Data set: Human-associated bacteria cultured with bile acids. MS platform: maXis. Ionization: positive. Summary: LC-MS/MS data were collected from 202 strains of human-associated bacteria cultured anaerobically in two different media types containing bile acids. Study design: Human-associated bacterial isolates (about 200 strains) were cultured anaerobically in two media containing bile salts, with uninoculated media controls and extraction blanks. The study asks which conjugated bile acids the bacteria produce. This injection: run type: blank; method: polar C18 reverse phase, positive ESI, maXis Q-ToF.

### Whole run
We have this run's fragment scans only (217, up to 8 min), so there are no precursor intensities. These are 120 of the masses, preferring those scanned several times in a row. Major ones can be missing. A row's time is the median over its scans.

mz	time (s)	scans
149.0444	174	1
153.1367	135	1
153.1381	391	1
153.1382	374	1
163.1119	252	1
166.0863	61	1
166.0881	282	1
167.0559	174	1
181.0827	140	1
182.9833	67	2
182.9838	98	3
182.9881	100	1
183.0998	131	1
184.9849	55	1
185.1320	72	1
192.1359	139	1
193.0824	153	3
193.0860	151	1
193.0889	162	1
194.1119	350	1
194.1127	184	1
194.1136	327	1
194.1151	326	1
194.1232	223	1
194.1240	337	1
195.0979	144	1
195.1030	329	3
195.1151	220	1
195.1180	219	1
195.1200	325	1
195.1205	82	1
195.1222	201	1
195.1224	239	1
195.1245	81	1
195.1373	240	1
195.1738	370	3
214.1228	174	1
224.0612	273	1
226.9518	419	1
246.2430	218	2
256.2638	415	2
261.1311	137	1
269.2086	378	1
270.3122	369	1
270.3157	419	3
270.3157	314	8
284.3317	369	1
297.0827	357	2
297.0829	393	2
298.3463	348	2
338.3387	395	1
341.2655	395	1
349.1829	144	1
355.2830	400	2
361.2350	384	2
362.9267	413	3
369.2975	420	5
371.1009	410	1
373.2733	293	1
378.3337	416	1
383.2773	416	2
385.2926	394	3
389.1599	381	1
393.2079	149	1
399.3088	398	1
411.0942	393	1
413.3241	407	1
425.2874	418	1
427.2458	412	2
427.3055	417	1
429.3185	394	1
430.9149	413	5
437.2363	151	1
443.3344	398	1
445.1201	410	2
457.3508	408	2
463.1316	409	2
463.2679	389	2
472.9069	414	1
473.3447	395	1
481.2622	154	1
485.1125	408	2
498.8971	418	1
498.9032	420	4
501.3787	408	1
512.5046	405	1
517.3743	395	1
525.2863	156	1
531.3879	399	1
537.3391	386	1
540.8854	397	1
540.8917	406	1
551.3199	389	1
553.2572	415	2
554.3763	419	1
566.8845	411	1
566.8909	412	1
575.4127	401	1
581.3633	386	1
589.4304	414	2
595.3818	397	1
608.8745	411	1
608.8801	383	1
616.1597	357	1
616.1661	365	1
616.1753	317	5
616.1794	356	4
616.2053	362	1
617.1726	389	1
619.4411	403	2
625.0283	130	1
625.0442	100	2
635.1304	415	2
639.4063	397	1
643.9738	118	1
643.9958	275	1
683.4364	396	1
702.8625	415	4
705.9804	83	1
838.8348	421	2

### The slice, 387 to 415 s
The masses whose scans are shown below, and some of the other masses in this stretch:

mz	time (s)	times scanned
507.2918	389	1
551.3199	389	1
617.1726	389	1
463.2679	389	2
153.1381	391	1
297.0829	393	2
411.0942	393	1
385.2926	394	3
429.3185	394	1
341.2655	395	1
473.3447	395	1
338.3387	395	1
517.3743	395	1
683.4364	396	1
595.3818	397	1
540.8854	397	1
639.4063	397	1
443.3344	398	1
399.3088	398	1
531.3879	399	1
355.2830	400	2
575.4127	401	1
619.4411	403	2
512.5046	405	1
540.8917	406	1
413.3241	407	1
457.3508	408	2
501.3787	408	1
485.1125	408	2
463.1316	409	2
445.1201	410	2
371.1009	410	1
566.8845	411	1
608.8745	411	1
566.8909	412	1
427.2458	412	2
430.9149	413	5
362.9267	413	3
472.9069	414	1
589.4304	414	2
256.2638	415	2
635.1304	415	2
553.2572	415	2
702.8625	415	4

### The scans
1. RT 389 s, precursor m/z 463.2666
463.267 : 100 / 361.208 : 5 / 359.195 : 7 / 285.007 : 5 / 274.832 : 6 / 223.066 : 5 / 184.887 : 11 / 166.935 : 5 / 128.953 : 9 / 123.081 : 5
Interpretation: Best ion formula, uncertain: C24H40NaO7+. A better scan would help confirm this.

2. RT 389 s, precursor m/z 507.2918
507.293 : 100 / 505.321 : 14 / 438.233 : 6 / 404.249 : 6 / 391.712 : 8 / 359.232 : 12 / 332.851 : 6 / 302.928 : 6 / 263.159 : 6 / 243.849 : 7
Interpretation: Best ion formula, uncertain: C26H44NaO8+. A better scan would help confirm this.

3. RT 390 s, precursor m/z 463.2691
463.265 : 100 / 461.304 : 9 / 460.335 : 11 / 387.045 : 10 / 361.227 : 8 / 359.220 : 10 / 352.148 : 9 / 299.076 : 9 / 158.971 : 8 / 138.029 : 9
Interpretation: Best ion formula, uncertain: C24H40NaO7+. A better scan would help confirm this.

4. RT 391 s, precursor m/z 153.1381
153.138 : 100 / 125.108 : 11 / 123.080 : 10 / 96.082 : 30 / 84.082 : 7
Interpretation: Ion formula C9H17N2+; adduct and structure open. A better scan would help confirm this.

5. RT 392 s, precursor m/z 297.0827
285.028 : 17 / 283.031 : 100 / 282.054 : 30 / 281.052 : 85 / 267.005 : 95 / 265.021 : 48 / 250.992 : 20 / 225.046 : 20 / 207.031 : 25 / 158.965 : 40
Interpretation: Reads as siloxane background ion. A better scan would help confirm this.

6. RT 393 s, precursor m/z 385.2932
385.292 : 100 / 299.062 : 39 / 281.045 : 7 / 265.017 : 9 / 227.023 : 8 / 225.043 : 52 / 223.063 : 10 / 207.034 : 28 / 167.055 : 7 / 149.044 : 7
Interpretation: Reads as siloxane background ion.

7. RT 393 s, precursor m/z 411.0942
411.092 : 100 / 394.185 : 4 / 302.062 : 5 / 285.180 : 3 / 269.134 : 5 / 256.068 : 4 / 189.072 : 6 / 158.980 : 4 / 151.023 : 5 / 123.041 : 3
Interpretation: Best ion formula, uncertain: C20H15F3N2NaO3+. Another ion of the same compound would help confirm this.
Peak formulas, by exact mass:
411.092 C20H15F3N2NaO3+ precursor
151.023 C8H3F2N+•

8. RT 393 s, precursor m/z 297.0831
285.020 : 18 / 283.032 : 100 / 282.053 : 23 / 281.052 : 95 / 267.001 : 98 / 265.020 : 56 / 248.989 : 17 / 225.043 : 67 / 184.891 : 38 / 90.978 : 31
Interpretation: Reads as siloxane background ion. A better scan would help confirm this.

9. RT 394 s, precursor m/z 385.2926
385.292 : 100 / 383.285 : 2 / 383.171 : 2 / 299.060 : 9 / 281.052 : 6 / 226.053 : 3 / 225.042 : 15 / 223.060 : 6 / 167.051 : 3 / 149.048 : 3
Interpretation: No annotation.

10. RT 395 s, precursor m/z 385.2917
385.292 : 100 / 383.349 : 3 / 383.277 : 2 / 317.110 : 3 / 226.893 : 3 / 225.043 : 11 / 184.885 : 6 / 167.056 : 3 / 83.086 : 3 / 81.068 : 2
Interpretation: Reads as siloxane background ion. A better scan would help confirm this.

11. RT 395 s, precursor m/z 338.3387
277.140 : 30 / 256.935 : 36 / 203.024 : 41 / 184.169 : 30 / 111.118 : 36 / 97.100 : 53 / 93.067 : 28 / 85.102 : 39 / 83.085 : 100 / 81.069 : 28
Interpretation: By mass alone: 111.118 C8H15+, 97.100 C7H13+, 83.085 C6H11+, 81.069 C6H9+.

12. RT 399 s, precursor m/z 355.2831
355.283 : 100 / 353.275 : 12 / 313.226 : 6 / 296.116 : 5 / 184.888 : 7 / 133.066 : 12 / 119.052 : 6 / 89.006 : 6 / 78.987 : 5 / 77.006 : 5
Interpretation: Best ion formula, uncertain: C21H39O4+. A better scan would help confirm this.

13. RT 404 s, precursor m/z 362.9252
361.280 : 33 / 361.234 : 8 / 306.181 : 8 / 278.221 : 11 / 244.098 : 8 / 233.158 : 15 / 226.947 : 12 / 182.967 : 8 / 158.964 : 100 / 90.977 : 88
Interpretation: Reads as salt cluster ion.

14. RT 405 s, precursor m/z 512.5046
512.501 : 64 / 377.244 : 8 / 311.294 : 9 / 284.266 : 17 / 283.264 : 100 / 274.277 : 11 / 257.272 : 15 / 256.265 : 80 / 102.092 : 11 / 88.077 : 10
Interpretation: Ion formula C32H66NO3+; adduct and structure open. A better scan would help confirm this.
Peak formulas, by exact mass:
512.501 C32H66NO3+ precursor
311.294 C20H39O2+
283.264 C18H35O2+
256.265 C16H34NO+
102.092 C5H12NO+

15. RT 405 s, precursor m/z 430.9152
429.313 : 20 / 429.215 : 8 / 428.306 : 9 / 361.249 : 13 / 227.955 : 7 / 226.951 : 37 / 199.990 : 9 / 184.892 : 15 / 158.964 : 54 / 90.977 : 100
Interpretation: Reads as salt cluster ion.

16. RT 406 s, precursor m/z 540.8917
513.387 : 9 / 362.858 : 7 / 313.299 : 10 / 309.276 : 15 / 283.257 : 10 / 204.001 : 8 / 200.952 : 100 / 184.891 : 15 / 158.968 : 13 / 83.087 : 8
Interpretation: Reads as inorganic or metal-containing ion. A better scan would help confirm this.

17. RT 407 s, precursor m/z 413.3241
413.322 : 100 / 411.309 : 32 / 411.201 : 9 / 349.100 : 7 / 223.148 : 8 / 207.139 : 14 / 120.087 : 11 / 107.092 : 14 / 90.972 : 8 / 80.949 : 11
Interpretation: No confident match or formula.

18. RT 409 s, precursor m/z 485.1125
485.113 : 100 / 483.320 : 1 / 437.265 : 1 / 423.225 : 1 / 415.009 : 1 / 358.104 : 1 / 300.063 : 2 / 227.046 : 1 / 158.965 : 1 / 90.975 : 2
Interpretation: Best ion formula, uncertain: C23H21F3N2NaO3S+. Another ion of the same compound would help confirm this.
Peak formulas, by exact mass:
485.113 C23H21F3N2NaO3S+ precursor
158.965 C4FN2O2S+

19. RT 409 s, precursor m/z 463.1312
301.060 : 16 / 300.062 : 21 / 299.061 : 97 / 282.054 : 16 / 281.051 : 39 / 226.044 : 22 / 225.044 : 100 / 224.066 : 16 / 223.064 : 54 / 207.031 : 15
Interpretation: No confident match or formula.

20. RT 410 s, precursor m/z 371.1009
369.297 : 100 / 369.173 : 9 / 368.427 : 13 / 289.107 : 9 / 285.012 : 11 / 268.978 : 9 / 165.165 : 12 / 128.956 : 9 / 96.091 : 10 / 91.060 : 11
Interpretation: Reads as siloxane background ion. A better scan would help confirm this.

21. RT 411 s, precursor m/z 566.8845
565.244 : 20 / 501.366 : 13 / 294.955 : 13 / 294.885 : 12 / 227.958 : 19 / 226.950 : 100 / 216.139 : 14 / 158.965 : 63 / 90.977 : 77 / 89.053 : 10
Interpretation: Reads as salt cluster ion. A better scan would help confirm this.

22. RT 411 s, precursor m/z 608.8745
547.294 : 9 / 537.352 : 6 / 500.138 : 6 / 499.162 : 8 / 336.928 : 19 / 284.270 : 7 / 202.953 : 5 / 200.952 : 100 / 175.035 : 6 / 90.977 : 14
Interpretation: Reads as inorganic or metal-containing ion. A better scan would help confirm this.

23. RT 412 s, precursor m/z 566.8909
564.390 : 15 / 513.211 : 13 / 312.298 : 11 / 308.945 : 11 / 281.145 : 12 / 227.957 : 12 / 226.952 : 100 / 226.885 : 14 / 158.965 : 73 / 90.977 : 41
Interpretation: Reads as salt cluster ion. A better scan would help confirm this.

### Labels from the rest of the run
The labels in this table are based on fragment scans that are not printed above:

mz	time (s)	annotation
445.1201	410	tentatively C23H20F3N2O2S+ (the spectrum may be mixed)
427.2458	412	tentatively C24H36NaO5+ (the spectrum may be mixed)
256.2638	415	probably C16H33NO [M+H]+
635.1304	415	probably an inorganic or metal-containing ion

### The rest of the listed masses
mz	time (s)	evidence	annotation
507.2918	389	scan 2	tentatively C26H44NaO8+
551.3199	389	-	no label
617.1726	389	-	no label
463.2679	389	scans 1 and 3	tentatively C24H40NaO7+
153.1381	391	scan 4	probably C9H17N2+
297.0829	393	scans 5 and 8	probably a siloxane background ion
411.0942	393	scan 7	tentatively C20H15F3N2NaO3+
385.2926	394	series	probably a PEG-type polymer or detergent, in a series 44.026 Da apart in neutral mass
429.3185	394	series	probably a PEG-type polymer or detergent, in a series 44.026 Da apart in neutral mass
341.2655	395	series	probably a PEG-type polymer or detergent, in a series 44.026 Da apart in neutral mass
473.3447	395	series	probably a PEG-type polymer or detergent, in a series 44.026 Da apart in neutral mass
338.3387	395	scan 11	no label
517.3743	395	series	probably a PEG-type polymer or detergent, in a series 44.026 Da apart in neutral mass
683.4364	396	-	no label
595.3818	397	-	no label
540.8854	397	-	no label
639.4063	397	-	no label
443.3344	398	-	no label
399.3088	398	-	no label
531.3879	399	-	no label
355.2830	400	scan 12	tentatively C21H39O4+
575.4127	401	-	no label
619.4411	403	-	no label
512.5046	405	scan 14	probably C32H66NO3+
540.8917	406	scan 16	probably an inorganic or metal-containing ion
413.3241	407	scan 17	no label
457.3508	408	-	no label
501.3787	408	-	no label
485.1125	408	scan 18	tentatively C23H21F3N2NaO3S+
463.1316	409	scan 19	no label
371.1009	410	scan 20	probably a siloxane background ion
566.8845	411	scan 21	probably a salt cluster ion
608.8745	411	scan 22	probably an inorganic or metal-containing ion
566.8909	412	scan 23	probably a salt cluster ion
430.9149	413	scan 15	probably a salt cluster ion
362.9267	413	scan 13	probably a salt cluster ion
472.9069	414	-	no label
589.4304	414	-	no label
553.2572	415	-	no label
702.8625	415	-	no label